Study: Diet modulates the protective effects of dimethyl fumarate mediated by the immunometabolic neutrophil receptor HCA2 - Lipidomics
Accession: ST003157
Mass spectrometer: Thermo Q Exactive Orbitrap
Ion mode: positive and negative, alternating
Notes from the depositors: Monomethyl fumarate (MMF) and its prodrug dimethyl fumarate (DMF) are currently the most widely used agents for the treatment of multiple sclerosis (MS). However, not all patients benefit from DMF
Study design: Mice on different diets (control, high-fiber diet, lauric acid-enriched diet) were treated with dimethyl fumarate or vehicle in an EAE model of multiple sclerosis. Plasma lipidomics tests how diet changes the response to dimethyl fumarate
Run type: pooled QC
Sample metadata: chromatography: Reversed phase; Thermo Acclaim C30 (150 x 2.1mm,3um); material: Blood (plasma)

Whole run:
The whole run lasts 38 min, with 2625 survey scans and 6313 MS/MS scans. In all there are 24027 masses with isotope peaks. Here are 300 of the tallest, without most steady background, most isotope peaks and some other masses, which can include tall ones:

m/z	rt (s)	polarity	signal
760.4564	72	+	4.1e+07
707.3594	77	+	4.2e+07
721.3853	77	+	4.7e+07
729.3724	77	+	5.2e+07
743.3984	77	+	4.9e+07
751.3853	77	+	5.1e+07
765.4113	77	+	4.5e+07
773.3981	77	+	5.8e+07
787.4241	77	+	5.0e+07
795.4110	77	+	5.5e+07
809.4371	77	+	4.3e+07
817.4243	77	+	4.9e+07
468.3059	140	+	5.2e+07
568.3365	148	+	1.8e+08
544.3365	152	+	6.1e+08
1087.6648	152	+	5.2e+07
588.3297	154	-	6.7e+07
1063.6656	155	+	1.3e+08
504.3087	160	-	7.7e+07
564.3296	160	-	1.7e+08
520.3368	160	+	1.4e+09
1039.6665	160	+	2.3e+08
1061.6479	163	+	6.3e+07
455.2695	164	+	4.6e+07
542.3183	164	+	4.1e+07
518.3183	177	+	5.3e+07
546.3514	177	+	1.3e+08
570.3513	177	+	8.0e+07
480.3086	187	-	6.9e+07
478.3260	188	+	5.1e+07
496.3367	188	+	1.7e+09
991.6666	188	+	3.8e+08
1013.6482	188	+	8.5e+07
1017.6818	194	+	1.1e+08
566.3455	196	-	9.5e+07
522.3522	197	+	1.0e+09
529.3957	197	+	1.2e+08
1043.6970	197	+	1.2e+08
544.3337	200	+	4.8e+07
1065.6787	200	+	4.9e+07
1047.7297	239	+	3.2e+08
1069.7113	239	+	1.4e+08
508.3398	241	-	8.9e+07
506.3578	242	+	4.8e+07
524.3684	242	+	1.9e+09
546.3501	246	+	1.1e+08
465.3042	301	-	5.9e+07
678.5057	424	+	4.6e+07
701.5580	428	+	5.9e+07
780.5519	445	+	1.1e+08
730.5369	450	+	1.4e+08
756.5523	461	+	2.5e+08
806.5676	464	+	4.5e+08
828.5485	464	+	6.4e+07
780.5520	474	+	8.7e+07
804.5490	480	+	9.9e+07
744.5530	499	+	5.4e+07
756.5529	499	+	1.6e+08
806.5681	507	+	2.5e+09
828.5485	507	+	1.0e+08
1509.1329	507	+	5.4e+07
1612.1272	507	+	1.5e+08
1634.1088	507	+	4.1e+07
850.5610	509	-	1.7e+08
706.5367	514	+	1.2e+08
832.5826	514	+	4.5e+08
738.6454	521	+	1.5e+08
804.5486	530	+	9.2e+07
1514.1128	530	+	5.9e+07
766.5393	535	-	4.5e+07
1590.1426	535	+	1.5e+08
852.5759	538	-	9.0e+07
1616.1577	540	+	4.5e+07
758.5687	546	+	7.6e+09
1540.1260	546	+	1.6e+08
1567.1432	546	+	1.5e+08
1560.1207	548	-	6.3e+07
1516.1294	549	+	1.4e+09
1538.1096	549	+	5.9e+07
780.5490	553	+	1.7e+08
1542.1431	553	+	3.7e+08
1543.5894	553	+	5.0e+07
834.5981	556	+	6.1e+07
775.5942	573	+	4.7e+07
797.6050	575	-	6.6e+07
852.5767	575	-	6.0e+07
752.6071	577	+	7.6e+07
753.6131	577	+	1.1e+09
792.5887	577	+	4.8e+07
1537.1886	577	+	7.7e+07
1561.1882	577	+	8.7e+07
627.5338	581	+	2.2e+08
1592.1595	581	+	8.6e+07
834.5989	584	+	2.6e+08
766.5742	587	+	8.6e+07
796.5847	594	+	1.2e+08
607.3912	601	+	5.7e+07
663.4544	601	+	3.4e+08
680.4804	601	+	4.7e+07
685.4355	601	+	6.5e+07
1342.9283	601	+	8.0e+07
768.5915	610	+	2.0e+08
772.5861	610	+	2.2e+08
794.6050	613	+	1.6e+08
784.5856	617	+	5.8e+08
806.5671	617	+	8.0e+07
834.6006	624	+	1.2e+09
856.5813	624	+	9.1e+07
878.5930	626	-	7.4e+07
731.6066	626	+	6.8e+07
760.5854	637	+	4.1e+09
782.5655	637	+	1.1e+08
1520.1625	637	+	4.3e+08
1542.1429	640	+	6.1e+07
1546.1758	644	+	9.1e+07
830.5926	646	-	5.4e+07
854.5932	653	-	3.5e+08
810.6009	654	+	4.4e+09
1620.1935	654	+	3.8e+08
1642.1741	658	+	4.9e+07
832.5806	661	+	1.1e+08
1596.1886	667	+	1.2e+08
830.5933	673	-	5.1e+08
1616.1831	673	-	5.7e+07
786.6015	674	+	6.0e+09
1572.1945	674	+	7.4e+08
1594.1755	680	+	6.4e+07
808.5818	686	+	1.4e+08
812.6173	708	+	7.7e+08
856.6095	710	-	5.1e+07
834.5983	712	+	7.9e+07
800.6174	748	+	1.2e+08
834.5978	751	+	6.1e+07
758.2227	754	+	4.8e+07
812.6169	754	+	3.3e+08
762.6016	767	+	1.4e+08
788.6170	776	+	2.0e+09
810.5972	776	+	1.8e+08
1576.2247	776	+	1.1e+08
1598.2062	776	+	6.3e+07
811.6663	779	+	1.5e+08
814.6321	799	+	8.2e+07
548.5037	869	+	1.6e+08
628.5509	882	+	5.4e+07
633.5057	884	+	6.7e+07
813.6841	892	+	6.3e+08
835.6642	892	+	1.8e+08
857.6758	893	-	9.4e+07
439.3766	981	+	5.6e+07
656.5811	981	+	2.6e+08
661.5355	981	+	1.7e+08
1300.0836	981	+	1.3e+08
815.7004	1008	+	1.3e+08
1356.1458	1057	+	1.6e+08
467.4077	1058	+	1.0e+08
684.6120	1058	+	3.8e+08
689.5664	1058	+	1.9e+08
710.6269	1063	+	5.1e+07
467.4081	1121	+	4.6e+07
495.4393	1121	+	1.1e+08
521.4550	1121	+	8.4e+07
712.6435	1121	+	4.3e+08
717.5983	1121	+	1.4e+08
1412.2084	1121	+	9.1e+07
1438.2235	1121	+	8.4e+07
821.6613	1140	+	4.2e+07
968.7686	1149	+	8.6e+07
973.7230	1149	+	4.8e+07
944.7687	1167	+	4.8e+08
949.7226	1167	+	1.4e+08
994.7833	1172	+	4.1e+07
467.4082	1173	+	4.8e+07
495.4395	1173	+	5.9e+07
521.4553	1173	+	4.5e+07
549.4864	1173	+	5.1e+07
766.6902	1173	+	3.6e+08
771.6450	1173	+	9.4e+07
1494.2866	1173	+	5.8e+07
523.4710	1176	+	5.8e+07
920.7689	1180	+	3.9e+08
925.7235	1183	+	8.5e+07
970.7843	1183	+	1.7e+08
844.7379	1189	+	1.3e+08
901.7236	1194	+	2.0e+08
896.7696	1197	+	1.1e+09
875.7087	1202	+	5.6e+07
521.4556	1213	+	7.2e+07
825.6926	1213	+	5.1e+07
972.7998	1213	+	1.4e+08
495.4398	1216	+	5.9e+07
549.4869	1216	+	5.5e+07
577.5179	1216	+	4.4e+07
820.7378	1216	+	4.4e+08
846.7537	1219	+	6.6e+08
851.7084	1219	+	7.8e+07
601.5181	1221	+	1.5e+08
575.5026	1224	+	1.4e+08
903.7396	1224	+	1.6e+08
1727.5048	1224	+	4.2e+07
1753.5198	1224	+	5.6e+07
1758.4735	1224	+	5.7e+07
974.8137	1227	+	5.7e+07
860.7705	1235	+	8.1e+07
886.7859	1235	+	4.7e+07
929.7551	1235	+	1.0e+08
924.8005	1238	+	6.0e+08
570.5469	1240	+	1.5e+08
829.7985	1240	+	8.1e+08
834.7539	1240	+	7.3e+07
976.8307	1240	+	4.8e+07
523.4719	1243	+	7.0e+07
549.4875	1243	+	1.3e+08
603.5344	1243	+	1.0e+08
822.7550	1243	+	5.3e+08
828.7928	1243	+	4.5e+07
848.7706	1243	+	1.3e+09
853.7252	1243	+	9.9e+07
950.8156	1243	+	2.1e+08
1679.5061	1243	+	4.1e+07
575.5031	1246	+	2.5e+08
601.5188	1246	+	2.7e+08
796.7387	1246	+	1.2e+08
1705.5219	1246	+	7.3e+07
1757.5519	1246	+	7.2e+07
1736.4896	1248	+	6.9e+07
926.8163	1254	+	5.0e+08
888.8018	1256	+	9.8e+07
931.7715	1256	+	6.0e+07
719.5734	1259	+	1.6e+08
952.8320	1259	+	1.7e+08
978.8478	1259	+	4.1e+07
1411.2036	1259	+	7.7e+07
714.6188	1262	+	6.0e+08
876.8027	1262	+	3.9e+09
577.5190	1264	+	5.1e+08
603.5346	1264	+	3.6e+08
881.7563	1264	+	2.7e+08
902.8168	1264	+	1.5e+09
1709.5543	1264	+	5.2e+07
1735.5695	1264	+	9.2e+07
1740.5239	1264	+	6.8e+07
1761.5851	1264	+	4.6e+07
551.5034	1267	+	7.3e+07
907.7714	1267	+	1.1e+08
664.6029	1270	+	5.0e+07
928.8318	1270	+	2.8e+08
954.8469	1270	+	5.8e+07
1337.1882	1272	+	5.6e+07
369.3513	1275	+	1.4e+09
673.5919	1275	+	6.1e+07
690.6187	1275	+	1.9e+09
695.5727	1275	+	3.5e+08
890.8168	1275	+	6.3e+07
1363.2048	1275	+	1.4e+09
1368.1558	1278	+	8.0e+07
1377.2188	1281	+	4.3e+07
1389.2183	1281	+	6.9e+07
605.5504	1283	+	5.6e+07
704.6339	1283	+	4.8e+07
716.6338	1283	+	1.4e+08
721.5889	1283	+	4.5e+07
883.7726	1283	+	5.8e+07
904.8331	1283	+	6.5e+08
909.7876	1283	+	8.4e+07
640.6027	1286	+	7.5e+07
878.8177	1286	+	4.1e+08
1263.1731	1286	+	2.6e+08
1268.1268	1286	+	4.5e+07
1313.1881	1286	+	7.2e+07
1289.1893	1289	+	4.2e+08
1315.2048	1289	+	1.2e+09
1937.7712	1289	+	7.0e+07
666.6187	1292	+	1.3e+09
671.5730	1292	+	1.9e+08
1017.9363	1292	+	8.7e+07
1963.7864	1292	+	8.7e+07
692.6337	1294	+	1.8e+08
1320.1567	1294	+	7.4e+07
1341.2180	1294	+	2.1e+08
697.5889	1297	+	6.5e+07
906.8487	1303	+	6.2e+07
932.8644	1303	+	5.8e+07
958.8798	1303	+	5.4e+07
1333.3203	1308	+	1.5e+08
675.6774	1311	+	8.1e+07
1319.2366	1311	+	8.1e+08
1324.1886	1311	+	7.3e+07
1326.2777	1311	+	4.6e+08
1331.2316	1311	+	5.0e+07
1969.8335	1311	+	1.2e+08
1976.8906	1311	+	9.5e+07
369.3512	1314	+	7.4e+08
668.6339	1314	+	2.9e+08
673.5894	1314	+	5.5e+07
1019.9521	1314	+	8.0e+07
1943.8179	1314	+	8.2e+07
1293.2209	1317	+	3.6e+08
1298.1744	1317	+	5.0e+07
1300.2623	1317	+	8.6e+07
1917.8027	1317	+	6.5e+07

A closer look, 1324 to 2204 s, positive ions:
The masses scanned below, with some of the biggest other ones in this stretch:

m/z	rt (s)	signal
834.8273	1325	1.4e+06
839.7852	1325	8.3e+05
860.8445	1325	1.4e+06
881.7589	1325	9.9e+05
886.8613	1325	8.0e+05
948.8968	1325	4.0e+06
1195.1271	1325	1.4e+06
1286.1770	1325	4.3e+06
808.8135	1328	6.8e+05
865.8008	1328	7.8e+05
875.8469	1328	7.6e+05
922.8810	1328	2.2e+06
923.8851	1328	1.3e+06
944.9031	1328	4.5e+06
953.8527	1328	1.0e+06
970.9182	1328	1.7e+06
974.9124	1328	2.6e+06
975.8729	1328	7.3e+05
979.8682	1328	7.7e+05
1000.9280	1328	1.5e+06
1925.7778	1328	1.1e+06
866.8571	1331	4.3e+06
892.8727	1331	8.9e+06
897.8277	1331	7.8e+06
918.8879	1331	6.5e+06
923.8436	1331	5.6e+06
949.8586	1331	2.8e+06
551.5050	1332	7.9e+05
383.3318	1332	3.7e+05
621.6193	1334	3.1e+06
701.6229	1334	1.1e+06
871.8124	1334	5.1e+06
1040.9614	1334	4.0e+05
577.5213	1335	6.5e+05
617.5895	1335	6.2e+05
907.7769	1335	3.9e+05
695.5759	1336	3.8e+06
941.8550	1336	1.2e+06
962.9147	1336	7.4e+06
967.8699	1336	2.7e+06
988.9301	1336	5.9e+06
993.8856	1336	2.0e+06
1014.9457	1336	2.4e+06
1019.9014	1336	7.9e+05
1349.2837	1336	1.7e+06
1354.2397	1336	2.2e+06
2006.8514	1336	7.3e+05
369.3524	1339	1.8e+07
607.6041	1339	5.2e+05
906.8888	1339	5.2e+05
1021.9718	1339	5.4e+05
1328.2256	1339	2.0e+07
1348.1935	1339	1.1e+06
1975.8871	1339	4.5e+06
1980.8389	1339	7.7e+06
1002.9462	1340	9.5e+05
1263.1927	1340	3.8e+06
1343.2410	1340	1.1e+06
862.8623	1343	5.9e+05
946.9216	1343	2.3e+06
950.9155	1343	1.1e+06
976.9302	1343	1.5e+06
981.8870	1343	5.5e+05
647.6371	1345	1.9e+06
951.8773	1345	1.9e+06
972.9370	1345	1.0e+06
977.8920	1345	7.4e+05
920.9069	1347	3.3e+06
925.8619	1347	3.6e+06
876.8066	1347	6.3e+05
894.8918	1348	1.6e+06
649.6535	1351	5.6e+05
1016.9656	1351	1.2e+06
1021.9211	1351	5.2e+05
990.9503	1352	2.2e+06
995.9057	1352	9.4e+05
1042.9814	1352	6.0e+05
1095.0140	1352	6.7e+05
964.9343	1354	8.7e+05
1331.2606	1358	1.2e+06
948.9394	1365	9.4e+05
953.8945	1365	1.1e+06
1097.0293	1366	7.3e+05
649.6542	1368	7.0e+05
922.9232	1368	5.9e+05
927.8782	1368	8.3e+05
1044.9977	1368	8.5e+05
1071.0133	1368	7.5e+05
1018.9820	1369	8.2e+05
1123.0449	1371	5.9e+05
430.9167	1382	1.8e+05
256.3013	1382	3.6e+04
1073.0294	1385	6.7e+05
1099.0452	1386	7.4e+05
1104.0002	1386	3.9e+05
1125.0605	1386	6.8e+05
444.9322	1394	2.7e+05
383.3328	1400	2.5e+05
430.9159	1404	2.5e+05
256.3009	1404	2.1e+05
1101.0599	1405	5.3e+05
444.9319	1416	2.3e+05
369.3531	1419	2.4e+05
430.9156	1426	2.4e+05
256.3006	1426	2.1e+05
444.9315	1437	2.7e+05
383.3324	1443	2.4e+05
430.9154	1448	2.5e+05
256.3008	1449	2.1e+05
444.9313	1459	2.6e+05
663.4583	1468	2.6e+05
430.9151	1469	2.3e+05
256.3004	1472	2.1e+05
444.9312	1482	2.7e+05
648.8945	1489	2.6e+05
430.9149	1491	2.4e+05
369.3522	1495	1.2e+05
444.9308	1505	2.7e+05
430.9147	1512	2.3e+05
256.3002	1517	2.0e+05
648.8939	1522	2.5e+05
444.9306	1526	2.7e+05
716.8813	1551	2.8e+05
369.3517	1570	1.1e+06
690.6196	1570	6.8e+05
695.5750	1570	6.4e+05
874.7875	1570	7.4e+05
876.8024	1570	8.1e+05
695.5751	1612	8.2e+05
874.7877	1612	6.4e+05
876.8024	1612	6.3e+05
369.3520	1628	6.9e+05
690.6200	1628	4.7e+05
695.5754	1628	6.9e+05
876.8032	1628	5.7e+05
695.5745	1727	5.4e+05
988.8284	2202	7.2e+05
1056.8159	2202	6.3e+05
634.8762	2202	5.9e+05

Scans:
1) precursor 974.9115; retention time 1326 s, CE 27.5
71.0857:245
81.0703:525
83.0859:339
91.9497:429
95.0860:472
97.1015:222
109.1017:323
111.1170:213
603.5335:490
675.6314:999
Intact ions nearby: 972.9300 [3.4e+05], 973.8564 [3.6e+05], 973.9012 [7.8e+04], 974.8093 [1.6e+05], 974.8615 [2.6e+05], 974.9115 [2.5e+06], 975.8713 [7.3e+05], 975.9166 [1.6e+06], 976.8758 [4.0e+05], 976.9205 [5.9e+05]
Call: [M+NH4]+ of TG 59:2, C62H116O6 (rule-based lipid annotation).
Assigned peaks:
m/z 71.0857 C5H11+
m/z 81.0703 C6H9+
m/z 83.0859 C6H11+
m/z 95.0860 C7H11+
m/z 97.1015 C7H13+
m/z 109.1017 C8H13+
m/z 111.1170 C8H15+
m/z 603.5335 C39H71O4+
m/z 675.6314 C44H83O4+

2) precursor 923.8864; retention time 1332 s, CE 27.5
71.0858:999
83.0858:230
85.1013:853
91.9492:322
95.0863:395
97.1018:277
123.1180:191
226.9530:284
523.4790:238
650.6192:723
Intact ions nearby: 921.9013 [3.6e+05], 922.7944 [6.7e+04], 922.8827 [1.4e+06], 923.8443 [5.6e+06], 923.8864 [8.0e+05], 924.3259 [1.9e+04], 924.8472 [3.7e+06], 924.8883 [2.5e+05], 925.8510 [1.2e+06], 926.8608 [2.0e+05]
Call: Ion formula probably C58H116NO6+. The spectrum may be mixed.

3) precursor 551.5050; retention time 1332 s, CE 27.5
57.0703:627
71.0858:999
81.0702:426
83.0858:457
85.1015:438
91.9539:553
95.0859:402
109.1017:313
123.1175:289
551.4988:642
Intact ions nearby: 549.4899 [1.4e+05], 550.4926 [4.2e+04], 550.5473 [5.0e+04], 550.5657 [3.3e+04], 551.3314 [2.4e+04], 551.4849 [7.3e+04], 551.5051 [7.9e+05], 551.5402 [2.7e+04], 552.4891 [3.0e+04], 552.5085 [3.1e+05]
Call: Small ions: 123.1175 C9H15+, 109.1017 C8H13+, 95.0859 C7H11+, 85.1015 C6H13+, 83.0858 C6H11+, 81.0702 C6H9+, 71.0858 C5H11+, 57.0703 C4H9+.

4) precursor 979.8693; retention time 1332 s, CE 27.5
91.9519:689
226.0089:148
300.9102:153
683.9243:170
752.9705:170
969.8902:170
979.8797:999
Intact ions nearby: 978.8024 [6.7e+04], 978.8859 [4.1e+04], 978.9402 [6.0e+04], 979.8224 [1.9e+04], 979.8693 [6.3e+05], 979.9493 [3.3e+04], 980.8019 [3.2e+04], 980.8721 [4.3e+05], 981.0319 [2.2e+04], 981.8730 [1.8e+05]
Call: Comes out with scan 1, and together they fit one molecule, C62H116O6, as [M+NH4]+ there and [M+Na]+ here. The ion is then C62H116NaO6+.

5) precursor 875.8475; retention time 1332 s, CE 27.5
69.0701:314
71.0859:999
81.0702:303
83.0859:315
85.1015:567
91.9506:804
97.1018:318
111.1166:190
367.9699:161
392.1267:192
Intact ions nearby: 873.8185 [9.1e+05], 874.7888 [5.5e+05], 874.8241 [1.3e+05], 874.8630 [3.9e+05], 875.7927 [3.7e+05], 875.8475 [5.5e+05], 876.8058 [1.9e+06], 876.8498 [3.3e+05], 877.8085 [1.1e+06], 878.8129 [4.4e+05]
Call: Ion formula probably C57H111O5+.
Assigned peaks:
m/z 69.0701 C5H9+
m/z 71.0859 C5H11+
m/z 81.0702 C6H9+
m/z 83.0859 C6H11+
m/z 85.1015 C6H13+
m/z 97.1018 C7H13+
m/z 111.1166 C8H15+

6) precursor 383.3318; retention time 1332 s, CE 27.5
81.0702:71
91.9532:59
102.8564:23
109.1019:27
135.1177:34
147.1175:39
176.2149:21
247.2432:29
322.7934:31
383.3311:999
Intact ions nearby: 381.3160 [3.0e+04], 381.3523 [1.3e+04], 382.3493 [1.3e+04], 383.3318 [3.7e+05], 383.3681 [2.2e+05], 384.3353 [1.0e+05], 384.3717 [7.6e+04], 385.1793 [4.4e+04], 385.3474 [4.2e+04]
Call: Ion formula probably C27H43O+. (p = 0.71).
Assigned peaks:
m/z 81.0702 C6H9+
m/z 109.1019 C8H13+
m/z 135.1177 C10H15+
m/z 147.1175 C11H15+
m/z 247.2432 C18H31+
m/z 383.3311 C27H43O+ precursor
Candidates, with the chance of each:
0.28 20,22-dihydroxycholesterol, CC(C)CCC(O)C(C)(O)C1CCC2C3CC=C4CC(O)CCC4(C)C3CCC21C as [M+H-2H2O]+
0.03 25-epoxycholesterol, CC(CCC1OC1(C)C)C1CCC2C3CC=C4CC(O)CCC4(C)C3CCC12C as [M+H-H2O]+
0.69 not listed

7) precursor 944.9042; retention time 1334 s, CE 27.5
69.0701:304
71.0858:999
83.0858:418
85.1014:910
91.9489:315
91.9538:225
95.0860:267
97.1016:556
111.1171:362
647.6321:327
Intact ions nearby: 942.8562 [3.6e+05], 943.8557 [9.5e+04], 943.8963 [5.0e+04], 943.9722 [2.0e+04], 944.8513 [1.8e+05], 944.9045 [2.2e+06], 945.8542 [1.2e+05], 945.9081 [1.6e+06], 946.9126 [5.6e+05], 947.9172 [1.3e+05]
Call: Ion formula probably C61H118NO5+. This scan alone may not settle the call. (p = 0.75).
Assigned peaks:
m/z 69.0701 C5H9+
m/z 71.0858 C5H11+
m/z 83.0858 C6H11+
m/z 85.1014 C6H13+
m/z 95.0860 C7H11+
m/z 97.1016 C7H13+
m/z 111.1171 C8H15+
m/z 647.6321 C43H83O3+

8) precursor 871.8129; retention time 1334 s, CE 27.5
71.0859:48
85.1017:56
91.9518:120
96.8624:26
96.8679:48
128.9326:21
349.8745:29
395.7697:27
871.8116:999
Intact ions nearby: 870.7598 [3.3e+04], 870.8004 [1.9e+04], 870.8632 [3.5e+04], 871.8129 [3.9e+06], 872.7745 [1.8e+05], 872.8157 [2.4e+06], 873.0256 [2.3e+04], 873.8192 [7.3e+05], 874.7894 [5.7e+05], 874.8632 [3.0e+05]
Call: Ion formula probably C55H108NaO5+.

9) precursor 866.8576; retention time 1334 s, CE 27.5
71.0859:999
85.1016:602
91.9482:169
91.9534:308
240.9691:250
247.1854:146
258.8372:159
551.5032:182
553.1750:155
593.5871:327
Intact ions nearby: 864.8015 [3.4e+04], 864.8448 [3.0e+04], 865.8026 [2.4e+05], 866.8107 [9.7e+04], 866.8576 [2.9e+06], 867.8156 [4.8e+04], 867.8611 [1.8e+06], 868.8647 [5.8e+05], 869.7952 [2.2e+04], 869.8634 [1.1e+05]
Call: Ion formula probably C55H112NO5+.
Assigned peaks:
m/z 71.0859 C5H11+
m/z 85.1016 C6H13+
m/z 593.5871 C39H77O3+

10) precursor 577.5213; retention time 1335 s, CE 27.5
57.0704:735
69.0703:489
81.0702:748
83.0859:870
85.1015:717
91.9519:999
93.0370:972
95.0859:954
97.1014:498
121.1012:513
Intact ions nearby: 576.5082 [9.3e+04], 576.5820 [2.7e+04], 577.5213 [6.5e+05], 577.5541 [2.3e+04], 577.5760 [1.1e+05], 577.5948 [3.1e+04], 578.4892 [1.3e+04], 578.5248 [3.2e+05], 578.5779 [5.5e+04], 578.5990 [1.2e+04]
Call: Ion formula probably C37H69O4+. (p = 0.82). Likely class: Glycerolipids.
Assigned peaks:
m/z 57.0704 C4H9+
m/z 69.0703 C5H9+
m/z 81.0702 C6H9+
m/z 83.0859 C6H11+
m/z 85.1015 C6H13+
m/z 95.0859 C7H11+
m/z 97.1014 C7H13+
m/z 121.1012 C9H13+

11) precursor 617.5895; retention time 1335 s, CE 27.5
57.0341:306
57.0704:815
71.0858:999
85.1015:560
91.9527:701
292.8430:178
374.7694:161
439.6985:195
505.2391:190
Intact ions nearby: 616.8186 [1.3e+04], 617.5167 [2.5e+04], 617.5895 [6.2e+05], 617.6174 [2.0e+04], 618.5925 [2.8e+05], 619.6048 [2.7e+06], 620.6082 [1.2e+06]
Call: Small ions: 85.1015 C6H13+, 71.0858 C5H11+, 57.0704 C4H9+, 57.0341 C3H5O+.

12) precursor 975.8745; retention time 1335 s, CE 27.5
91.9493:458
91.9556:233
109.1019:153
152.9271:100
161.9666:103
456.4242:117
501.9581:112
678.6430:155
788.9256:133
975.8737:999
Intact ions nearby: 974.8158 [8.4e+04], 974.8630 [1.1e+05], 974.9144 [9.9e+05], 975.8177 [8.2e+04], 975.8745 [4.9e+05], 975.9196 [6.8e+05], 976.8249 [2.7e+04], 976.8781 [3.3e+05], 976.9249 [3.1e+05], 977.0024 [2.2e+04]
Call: Ion formula probably C63H116NaO5+. This ion alone may not settle the call. The spectrum may be mixed.

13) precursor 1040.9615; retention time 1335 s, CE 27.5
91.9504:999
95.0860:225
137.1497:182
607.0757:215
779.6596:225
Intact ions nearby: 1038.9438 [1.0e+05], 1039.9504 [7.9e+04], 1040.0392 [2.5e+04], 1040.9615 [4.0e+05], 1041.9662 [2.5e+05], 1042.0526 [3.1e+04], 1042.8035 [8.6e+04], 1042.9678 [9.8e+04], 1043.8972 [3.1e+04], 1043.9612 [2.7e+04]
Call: Ion formula C67H126NO6+; adduct and structure open. This scan alone may not settle the call. Much of the strong signal is not assigned to this ion.

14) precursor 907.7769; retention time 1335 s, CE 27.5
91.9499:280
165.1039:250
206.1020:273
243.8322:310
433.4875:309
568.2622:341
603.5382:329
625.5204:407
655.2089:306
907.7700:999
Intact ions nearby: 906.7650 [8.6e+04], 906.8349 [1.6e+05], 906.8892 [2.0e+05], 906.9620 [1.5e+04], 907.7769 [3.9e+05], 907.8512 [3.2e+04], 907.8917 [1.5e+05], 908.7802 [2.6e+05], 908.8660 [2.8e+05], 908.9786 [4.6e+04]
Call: Ion C59H103O6+, likely [M+H]+ of C59H102O6; structure open. Much of the strong signal is not assigned to this ion.

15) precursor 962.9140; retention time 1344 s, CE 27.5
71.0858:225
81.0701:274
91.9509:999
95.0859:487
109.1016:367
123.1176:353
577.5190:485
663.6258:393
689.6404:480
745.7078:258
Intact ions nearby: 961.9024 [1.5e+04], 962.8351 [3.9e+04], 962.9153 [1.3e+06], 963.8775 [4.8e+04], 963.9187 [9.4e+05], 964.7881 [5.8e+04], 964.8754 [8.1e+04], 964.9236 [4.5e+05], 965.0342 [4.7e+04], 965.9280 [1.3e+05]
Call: Level 3: TG 58:1 | C61H116O6 | [M+NH4]+. Sum composition; the individual chains are not resolved.
Assigned peaks:
m/z 71.0858 C5H11+
m/z 81.0701 C6H9+
m/z 95.0859 C7H11+
m/z 109.1016 C8H13+
m/z 123.1176 C9H15+
m/z 577.5190 C37H69O4+
m/z 663.6258 C43H83O4+
m/z 745.7078 C49H93O4+

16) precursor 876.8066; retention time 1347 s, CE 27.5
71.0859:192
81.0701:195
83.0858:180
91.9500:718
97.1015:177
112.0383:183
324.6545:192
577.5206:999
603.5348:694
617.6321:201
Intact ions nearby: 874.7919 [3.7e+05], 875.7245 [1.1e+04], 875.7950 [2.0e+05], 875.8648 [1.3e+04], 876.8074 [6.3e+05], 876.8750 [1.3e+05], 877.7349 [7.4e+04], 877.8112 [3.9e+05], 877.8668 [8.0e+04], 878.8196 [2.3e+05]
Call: Ion C55H106NO6+, likely [M+NH4]+ of C55H102O6; structure open. (p = 0.91). Likely class: Glycerolipids.
Assigned peaks:
m/z 71.0859 C5H11+
m/z 81.0701 C6H9+
m/z 83.0858 C6H11+
m/z 97.1015 C7H13+
m/z 577.5206 C37H69O4+
m/z 603.5348 C39H71O4+

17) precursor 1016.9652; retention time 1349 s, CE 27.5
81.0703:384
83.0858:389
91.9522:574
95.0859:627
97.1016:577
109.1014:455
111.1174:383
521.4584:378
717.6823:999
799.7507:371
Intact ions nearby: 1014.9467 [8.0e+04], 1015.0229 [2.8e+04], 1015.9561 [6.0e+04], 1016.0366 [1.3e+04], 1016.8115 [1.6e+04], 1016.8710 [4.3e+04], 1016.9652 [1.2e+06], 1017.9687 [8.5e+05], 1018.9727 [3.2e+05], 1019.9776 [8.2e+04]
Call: Ion formula probably C65H126NO6+.
Assigned peaks:
m/z 81.0703 C6H9+
m/z 83.0858 C6H11+
m/z 95.0859 C7H11+
m/z 97.1016 C7H13+
m/z 109.1014 C8H13+
m/z 111.1174 C8H15+
m/z 717.6823 C47H89O4+
m/z 799.7507 C53H99O4+

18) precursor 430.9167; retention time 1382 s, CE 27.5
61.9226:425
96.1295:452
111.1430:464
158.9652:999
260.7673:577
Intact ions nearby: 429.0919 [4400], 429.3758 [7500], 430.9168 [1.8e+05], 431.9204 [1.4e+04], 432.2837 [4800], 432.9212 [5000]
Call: Reads as salt cluster ion. (p = 0.65)

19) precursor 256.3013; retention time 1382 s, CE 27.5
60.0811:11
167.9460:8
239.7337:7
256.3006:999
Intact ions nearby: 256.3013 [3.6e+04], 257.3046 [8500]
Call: Ion formula probably C17H38N+.

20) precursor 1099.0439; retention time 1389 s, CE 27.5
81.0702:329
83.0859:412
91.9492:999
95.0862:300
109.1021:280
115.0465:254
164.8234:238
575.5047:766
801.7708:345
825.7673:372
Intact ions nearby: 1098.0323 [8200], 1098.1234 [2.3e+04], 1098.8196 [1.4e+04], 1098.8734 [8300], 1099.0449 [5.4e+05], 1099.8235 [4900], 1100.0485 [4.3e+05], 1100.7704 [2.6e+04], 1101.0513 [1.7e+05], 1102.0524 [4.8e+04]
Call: Ion formula probably C71H136NO6+. This scan alone may not settle the call.

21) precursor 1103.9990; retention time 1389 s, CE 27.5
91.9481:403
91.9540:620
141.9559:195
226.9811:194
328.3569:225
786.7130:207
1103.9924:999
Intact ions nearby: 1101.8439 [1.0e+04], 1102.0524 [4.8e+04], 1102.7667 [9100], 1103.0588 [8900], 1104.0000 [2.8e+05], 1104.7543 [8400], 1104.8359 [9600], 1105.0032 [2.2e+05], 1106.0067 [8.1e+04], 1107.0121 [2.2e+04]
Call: Ion formula C71H132NaO6+; adduct and structure open. This ion alone may not settle the call. Much of the strong signal is not assigned to this ion.

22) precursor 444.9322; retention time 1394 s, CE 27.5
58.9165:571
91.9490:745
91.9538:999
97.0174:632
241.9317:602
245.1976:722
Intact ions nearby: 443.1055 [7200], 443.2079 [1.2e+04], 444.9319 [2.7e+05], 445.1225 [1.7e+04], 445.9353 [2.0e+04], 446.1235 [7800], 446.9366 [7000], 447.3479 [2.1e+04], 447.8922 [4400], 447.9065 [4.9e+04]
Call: Reads as inorganic or metal-containing ion. (p = 0.65)

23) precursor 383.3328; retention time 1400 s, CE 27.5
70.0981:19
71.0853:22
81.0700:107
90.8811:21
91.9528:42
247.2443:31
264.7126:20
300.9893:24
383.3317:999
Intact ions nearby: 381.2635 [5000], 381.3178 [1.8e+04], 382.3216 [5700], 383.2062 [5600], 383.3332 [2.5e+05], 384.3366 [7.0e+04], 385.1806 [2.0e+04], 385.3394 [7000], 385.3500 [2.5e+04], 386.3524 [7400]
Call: Ion formula probably C27H43O+. This scan alone may not settle the call. (p = 0.70).
Assigned peaks:
m/z 71.0853 C5H11+
m/z 81.0700 C6H9+
m/z 247.2443 C18H31+
m/z 383.3317 C27H43O+ precursor
Candidates for C27H42O [M+H]+, with the chance of each:
0.26 3,5-cholestadien-7-one, CC(C)CCCC(C)C1CCC2C3C(=O)C=C4C=CCCC4(C)C3CCC12C
0.03 CC(C)CCCC(C)C1CCC2C3C(C=O)=C4C=CCCC4(C)C3CCC12C
0.71 not listed

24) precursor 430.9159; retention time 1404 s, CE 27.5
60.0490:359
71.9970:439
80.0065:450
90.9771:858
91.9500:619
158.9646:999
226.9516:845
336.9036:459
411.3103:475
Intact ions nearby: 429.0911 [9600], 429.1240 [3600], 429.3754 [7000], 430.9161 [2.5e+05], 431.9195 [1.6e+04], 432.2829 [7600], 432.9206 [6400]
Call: Reads as salt cluster ion. (p = 0.80)

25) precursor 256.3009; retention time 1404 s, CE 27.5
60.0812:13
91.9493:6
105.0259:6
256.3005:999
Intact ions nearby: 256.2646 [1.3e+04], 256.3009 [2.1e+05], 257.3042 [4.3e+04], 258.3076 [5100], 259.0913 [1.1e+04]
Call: Tentatively Trimethyltetradecylammonium, CCCCCCCCCCCCCC[N+](C)(C)C or a related isomer (C17H38N, [M]+). (p = 0.63). Likely class: Organonitrogen compounds.
Assigned peaks:
m/z 60.0812 C3H10N+
m/z 256.3005 C17H38N+ precursor

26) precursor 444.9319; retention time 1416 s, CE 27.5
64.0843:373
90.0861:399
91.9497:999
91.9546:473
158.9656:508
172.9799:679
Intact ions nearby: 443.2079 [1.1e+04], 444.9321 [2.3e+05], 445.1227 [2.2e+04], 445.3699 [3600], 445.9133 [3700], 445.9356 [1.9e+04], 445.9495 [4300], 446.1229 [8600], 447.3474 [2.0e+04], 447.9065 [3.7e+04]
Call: Reads as inorganic or metal-containing ion. This scan alone may not settle the call. (p = 0.78)

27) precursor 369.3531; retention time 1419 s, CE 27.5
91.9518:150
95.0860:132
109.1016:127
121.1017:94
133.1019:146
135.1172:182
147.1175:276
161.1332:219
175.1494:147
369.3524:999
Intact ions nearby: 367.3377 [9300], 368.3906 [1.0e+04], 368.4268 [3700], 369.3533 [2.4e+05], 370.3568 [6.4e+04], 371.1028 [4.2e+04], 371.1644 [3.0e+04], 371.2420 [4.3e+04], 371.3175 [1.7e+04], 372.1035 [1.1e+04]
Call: Ion formula probably C27H45+. (p = 0.87). Likely class: Steroids and steroid derivatives.
Assigned peaks:
m/z 95.0860 C7H11+
m/z 109.1016 C8H13+
m/z 121.1017 C9H13+
m/z 133.1019 C10H13+
m/z 135.1172 C10H15+
m/z 147.1175 C11H15+
m/z 161.1332 C12H17+
m/z 175.1494 C13H19+
m/z 369.3524 C27H45+ precursor
Candidates, with the chance of each:
0.11 5-beta-cholestan-3-beta,6-beta-diol, CC(C)CCCC(C)C1CCC2C3CC(O)C4CC(O)CCC4(C)C3CCC12C as [M+H-2H2O]+
0.09 5beta-cholestane-3alpha,7alpha-diol, CC(C)CCCC(C)C1CCC2C3C(O)CC4CC(O)CCC4(C)C3CCC12C as [M+H-2H2O]+
0.06 Cholesterol, CC(C)CCCC(C)C1CCC2C3CC=C4CC(O)CCC4(C)C3CCC12C as [M+H-H2O]+
0.04 5alpha-Hydroxycholesterol, CC(C)CCCC(C)C1CCC2C3CCC4(O)CC(O)CCC4(C)C3CCC12C as [M+H-2H2O]+
0.70 not listed

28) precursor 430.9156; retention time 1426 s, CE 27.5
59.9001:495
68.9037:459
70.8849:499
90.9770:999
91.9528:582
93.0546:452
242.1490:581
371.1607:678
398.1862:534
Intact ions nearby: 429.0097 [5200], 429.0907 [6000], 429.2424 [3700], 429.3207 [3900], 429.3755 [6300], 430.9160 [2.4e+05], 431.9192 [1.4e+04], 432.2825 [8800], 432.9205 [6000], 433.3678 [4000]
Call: Reads as salt cluster ion. This scan alone may not settle the call. (p = 0.78)

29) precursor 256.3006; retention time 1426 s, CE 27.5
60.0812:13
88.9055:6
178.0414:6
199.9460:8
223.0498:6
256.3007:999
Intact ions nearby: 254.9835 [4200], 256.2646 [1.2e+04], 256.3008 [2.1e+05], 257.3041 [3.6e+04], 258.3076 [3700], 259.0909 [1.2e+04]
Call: Ion formula probably C17H38N+.

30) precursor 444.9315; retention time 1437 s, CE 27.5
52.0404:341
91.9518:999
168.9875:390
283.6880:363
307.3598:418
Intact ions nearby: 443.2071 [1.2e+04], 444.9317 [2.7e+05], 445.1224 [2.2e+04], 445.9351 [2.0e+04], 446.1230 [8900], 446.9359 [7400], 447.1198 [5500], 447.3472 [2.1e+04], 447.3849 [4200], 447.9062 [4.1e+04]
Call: Reads as inorganic or metal-containing ion. (p = 0.65)

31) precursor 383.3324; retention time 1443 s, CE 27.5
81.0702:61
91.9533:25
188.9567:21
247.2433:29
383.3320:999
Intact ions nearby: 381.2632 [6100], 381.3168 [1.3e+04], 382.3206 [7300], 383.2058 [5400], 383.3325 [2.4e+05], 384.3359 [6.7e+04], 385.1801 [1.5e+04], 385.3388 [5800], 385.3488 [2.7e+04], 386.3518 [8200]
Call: Ion formula probably C27H43O+. (p = 0.60).
Assigned peaks:
m/z 81.0702 C6H9+
m/z 247.2433 C18H31+
m/z 383.3320 C27H43O+ precursor

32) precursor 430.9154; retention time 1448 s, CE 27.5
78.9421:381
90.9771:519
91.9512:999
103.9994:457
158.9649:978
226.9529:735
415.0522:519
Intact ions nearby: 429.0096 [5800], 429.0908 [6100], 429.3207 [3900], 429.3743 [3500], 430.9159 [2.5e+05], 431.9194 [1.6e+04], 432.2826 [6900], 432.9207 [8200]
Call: Reads as salt cluster ion. (p = 0.80)

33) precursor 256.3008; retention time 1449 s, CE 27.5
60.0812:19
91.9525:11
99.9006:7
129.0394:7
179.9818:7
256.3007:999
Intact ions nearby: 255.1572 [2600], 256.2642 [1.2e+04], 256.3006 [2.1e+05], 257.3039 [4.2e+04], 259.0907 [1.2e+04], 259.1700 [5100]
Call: Ion formula probably C17H38N+.

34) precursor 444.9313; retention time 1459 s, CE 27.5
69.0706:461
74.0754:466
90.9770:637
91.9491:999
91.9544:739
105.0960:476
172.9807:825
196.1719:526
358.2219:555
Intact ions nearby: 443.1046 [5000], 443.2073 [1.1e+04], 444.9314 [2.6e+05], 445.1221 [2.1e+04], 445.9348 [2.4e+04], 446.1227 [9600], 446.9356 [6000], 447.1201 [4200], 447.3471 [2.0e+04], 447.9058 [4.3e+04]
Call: Reads as inorganic or metal-containing ion. This scan alone may not settle the call. (p = 0.78)

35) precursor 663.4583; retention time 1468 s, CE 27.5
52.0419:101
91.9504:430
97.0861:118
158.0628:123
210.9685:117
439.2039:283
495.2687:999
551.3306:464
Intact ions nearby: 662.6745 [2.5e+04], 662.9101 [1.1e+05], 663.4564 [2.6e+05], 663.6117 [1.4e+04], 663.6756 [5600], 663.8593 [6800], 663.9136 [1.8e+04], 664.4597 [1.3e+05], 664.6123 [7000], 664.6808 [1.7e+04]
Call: [M+H]+ of C42H63O4P, probably Tris(2,4-di-tert-butylphenyl)phosphate, CC(C)(C)c1ccc(OP(=O)(Oc2ccc(C(C)(C)C)cc2C(C)(C)C)Oc2ccc(C(C)(C)C)cc2C(C)(C)C)c(C(C)(C)C)c1. (p = 0.75).
Assigned peaks:
m/z 439.2039 C26H32O4P+
m/z 495.2687 C30H40O4P+
m/z 551.3306 C34H48O4P+
Candidates for C42H63O4P [M+H]+, with the chance of each:
0.75 Tris(2,4-di-tert-butylphenyl)phosphate, CC(C)(C)c1ccc(OP(=O)(Oc2ccc(C(C)(C)C)cc2C(C)(C)C)Oc2ccc(C(C)(C)C)cc2C(C)(C)C)c(C(C)(C)C)c1
0.04 tris(3,5-ditert-butylphenyl) phosphate, CC(C)(C)c1cc(OP(=O)(Oc2cc(C(C)(C)C)cc(C(C)(C)C)c2)Oc2cc(C(C)(C)C)cc(C(C)(C)C)c2)cc(C(C)(C)C)c1
0.21 not listed

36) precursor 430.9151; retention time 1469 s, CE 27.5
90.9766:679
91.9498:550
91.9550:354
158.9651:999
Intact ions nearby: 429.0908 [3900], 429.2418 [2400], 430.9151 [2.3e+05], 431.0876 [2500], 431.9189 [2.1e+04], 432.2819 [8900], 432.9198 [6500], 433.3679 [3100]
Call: Reads as salt cluster ion. (p = 0.80)

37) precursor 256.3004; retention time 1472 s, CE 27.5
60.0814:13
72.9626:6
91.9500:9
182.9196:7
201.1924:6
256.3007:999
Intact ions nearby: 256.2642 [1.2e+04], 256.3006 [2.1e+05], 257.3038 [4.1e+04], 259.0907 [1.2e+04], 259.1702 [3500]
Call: Ion formula probably C17H38N+.

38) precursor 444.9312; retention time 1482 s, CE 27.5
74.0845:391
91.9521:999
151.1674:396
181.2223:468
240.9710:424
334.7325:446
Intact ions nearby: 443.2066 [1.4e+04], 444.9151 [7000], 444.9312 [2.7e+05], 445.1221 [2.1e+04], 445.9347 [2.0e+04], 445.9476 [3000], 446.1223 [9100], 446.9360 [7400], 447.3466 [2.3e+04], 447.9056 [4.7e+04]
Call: Reads as inorganic or metal-containing ion. This scan alone may not settle the call. (p = 0.78)

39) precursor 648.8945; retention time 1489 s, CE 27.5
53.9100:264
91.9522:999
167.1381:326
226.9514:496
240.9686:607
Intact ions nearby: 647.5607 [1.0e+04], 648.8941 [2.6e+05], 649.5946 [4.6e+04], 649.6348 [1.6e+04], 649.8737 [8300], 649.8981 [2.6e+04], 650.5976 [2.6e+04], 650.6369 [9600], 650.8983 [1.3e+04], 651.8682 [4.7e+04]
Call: Reads as inorganic or metal-containing ion. (p = 0.65)

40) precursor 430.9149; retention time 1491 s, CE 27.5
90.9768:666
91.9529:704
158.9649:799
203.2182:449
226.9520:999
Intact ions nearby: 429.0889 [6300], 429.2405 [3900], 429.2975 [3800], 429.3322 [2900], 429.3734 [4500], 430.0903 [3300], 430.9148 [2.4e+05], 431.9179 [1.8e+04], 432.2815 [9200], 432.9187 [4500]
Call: Reads as salt cluster ion. (p = 0.80)

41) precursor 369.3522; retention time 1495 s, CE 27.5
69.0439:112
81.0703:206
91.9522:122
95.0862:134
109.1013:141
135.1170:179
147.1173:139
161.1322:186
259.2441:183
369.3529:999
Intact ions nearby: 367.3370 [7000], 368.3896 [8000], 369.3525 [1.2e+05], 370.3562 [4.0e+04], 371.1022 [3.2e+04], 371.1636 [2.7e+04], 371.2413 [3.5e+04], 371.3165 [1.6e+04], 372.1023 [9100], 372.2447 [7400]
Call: Ion formula probably C27H45+. (p = 0.71). Likely class: Steroids and steroid derivatives.
Assigned peaks:
m/z 81.0703 C6H9+
m/z 95.0862 C7H11+
m/z 109.1013 C8H13+
m/z 135.1170 C10H15+
m/z 147.1173 C11H15+
m/z 161.1322 C12H17+
m/z 259.2441 C19H31+
m/z 369.3529 C27H45+ precursor
Candidates, with the chance of each:
0.12 5beta-cholestane-3alpha,7alpha-diol, CC(C)CCCC(C)C1CCC2C3C(O)CC4CC(O)CCC4(C)C3CCC12C as [M+H-2H2O]+
0.05 Cholesterol, CC(C)CCCC(C)C1CCC2C3CC=C4CC(O)CCC4(C)C3CCC12C as [M+H-H2O]+
0.83 not listed

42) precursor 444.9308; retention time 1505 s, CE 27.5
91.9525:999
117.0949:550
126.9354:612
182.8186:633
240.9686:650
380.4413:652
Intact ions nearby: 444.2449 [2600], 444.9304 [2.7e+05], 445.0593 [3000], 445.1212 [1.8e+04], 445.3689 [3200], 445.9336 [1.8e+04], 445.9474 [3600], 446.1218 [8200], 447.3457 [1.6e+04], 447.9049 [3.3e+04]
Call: Reads as inorganic or metal-containing ion. (p = 0.65)

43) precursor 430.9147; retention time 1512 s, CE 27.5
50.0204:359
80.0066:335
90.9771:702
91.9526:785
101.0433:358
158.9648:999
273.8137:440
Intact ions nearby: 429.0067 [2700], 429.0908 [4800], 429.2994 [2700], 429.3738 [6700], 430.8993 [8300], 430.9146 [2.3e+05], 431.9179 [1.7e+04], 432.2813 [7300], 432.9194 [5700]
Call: Reads as salt cluster ion. (p = 0.94)

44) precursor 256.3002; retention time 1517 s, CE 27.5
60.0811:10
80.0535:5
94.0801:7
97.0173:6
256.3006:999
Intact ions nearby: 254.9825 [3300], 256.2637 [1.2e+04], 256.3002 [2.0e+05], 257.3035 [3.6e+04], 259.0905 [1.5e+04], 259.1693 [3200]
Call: Ion formula C17H38N+; adduct and structure open.

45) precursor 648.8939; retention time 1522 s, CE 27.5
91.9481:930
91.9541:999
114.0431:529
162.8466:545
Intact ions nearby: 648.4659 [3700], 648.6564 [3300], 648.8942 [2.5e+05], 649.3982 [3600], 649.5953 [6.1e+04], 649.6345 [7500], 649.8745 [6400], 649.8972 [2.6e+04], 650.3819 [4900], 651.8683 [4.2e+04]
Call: Reads as inorganic or metal-containing ion. (p = 0.65)

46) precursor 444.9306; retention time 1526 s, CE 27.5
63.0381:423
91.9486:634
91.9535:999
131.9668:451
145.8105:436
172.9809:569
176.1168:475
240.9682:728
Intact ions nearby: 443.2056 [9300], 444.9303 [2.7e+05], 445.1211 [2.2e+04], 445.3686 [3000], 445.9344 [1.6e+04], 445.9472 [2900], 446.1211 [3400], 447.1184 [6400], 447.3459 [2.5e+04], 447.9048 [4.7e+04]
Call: Reads as inorganic or metal-containing ion. (p = 0.65)

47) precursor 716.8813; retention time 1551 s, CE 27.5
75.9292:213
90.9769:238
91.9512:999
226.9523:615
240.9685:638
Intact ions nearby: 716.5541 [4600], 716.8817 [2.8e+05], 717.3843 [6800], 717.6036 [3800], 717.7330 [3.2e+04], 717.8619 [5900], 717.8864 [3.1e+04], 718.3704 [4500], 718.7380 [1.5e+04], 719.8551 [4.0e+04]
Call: Reads as salt cluster ion (C11H12O20Na11+). (p = 0.60)

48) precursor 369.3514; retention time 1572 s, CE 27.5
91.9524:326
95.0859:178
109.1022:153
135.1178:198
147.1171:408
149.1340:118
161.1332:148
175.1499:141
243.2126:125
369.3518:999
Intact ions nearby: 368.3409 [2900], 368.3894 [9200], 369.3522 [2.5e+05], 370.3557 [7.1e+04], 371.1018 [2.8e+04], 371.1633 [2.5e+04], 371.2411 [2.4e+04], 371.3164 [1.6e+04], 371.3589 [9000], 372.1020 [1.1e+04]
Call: Ion formula C27H45+; adduct and structure open. (p = 1.00). Likely class: Steroids and steroid derivatives.
Assigned peaks:
m/z 95.0859 C7H11+
m/z 109.1022 C8H13+
m/z 135.1178 C10H15+
m/z 147.1171 C11H15+
m/z 149.1340 C11H17+
m/z 161.1332 C12H17+
m/z 175.1499 C13H19+
m/z 243.2126 C18H27+
m/z 369.3518 C27H45+ precursor
Candidates, with the chance of each:
0.14 Cholestan-3-One, CC(C)CCCC(C)C1CCC2C3CCC4CC(=O)CCC4(C)C3CCC12C as [M+H-H2O]+
0.05 5-beta-cholestan-3-beta,6-beta-diol, CC(C)CCCC(C)C1CCC2C3CC(O)C4CC(O)CCC4(C)C3CCC12C as [M+H-2H2O]+
0.05 CC(C)CCCC(C)C1CCC2C3CCC4CC(O)CC(O)C4(C)C3CCC12C as [M+H-2H2O]+
0.03 5alpha-Hydroxycholesterol, CC(C)CCCC(C)C1CCC2C3CCC4(O)CC(O)CCC4(C)C3CCC12C as [M+H-2H2O]+
0.03 5beta-cholestane-3alpha,7alpha-diol, CC(C)CCCC(C)C1CCC2C3C(O)CC4CC(O)CCC4(C)C3CCC12C as [M+H-2H2O]+
0.70 not listed

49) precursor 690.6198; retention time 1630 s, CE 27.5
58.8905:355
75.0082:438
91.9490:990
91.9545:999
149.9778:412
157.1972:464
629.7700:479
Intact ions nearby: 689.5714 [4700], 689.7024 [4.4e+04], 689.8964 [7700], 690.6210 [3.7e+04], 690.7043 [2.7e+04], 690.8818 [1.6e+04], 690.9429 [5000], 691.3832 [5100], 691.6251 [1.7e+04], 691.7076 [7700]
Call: Reads as inorganic or metal-containing ion. (p = 0.65) The spectrum may be mixed.

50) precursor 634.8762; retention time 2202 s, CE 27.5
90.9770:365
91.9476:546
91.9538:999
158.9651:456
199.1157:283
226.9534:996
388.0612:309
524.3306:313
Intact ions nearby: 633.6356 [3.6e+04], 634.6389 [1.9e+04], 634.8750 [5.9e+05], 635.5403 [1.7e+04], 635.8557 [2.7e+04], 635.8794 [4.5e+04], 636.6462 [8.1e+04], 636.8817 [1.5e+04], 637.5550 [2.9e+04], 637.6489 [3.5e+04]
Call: Reads as salt cluster ion. (p = 0.80)

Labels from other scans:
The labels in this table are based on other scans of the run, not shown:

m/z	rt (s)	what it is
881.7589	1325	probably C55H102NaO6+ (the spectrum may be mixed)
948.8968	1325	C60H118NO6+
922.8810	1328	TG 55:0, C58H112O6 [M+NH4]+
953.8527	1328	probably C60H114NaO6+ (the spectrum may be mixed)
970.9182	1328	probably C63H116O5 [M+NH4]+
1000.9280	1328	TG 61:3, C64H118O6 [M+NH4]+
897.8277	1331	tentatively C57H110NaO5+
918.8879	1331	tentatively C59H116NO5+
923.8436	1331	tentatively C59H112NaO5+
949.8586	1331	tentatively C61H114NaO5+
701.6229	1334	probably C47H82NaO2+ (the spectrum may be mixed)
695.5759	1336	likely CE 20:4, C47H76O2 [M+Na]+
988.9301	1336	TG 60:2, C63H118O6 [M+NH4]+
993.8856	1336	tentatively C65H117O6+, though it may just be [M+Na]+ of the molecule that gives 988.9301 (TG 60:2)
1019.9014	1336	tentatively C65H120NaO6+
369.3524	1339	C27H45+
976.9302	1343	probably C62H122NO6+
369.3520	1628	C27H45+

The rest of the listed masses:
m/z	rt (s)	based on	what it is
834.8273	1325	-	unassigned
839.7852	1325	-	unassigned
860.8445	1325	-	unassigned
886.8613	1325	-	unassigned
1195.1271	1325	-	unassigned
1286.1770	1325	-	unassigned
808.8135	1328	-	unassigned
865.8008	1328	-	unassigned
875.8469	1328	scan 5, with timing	probably [M+H]+ of the molecule that gives 897.8277 (tentatively C57H110O5)
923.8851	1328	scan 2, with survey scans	probably an isotope peak of 922.8810
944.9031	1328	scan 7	tentatively C61H118NO5+
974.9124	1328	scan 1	TG 59:2, C62H116O6 [M+NH4]+
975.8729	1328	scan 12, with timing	probably [M+Na]+ of the molecule that gives 970.9182 (C63H116O5)
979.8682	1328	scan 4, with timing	probably [M+Na]+ of the molecule that gives 974.9124 (TG 59:2)
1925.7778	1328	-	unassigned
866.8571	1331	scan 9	tentatively C55H112NO5+
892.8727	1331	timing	probably [M+NH4]+ of the molecule that gives 897.8277 (tentatively C57H110O5)
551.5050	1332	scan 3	unassigned
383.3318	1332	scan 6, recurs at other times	tentatively C27H43O+ (perhaps background, or a peak's tail)
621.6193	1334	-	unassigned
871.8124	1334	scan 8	tentatively C55H108NaO5+
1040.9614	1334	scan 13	probably C67H126NO6+ (the spectrum may be mixed)
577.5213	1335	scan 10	tentatively C37H69O4+
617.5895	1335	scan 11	unassigned
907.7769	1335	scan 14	probably C59H102O6 [M+H]+ (the spectrum may be mixed)
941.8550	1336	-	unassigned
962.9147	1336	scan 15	TG 58:1, C61H116O6 [M+NH4]+
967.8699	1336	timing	probably [M+Na]+ of the molecule that gives 962.9147 (TG 58:1)
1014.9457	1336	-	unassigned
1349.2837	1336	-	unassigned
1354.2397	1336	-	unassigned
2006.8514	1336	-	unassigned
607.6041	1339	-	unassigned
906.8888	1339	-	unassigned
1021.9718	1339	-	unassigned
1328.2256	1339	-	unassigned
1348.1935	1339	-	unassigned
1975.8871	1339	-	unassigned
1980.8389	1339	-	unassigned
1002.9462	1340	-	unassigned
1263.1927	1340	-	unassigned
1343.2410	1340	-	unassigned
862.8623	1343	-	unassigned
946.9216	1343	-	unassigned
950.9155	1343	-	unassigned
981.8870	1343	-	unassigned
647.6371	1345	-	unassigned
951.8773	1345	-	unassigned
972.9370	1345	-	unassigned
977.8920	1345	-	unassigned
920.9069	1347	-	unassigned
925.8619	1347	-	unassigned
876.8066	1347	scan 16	probably C55H102O6 [M+NH4]+
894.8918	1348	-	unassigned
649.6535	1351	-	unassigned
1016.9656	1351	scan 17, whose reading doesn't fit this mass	unassigned
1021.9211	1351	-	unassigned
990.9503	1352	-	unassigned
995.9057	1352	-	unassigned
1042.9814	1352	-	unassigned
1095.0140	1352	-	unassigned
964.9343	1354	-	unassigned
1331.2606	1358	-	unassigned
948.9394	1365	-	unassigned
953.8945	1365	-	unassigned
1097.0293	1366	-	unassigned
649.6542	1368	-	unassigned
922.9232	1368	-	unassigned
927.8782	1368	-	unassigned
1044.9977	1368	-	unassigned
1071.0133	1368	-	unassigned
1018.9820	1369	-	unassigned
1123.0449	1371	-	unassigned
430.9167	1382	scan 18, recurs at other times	probably a salt cluster ion (perhaps background, or a peak's tail)
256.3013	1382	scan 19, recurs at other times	tentatively C17H38N+ (perhaps background, or a peak's tail)
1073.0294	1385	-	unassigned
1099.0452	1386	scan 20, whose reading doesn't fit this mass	unassigned
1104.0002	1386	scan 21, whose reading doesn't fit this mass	unassigned
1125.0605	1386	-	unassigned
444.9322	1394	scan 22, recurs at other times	probably an inorganic or metal-containing ion (perhaps background, or a peak's tail)
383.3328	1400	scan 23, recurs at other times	tentatively C27H43O+ (perhaps background, or a peak's tail)
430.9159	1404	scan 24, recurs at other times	probably a salt cluster ion (perhaps background, or a peak's tail)
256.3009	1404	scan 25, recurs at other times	tentatively Trimethyltetradecylammonium or an isomer, C17H38N [M]+, usually a lab contaminant (perhaps background, or a peak's tail)
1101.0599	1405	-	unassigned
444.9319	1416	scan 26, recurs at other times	probably an inorganic or metal-containing ion (perhaps background, or a peak's tail)
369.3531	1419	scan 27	tentatively C27H45+
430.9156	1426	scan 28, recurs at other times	probably a salt cluster ion (perhaps background, or a peak's tail)
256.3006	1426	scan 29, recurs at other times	tentatively C17H38N+ (perhaps background, or a peak's tail)
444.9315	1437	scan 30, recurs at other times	probably an inorganic or metal-containing ion (perhaps background, or a peak's tail)
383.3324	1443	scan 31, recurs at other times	tentatively C27H43O+ (perhaps background, or a peak's tail)
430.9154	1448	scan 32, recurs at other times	probably a salt cluster ion (perhaps background, or a peak's tail)
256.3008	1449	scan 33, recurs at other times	tentatively C17H38N+ (perhaps background, or a peak's tail)
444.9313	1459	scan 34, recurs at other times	probably an inorganic or metal-containing ion (perhaps background, or a peak's tail)
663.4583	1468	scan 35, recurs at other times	likely Tris(2,4-di-tert-butylphenyl)phosphate, C42H63O4P [M+H]+, usually a lab contaminant (perhaps background, or a peak's tail)
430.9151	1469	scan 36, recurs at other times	probably a salt cluster ion (perhaps background, or a peak's tail)
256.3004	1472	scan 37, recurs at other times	tentatively C17H38N+ (perhaps background, or a peak's tail)
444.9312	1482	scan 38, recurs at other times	probably an inorganic or metal-containing ion (perhaps background, or a peak's tail)
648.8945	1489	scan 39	probably an inorganic or metal-containing ion
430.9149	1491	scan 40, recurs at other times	probably a salt cluster ion (perhaps background, or a peak's tail)
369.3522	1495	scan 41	tentatively C27H45+
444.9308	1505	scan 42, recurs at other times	probably an inorganic or metal-containing ion (perhaps background, or a peak's tail)
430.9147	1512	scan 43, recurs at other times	probably a salt cluster ion (perhaps background, or a peak's tail)
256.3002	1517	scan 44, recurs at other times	probably C17H38N+ (perhaps background, or a peak's tail)
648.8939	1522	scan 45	probably an inorganic or metal-containing ion
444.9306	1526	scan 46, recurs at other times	probably an inorganic or metal-containing ion (perhaps background, or a peak's tail)
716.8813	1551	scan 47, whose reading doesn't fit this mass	unassigned
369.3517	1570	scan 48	C27H45+
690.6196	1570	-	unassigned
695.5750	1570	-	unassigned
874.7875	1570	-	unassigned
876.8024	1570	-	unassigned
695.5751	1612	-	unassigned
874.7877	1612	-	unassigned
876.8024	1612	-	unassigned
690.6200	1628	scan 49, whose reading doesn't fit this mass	unassigned
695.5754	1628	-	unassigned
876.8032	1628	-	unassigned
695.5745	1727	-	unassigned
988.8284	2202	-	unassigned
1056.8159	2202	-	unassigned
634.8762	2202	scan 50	probably a salt cluster ion

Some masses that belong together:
- At 1328 s, 2 masses probably come from one molecule, TG 59:2 (C62H116O6): 974.9124 [M+NH4]+ and 979.8682 [M+Na]+.
- At 1328 s, 2 masses probably come from one molecule, C63H116O5: 970.9182 [M+NH4]+ and 975.8729 [M+Na]+.
- At 1331 s, 3 masses probably come from one molecule, C57H110O5: 897.8277 [M+Na]+, 875.8469 [M+H]+ and 892.8727 [M+NH4]+.
- At 1336 s, 2 masses probably come from one molecule, TG 58:1 (C61H116O6): 962.9147 [M+NH4]+ and 967.8699 [M+Na]+.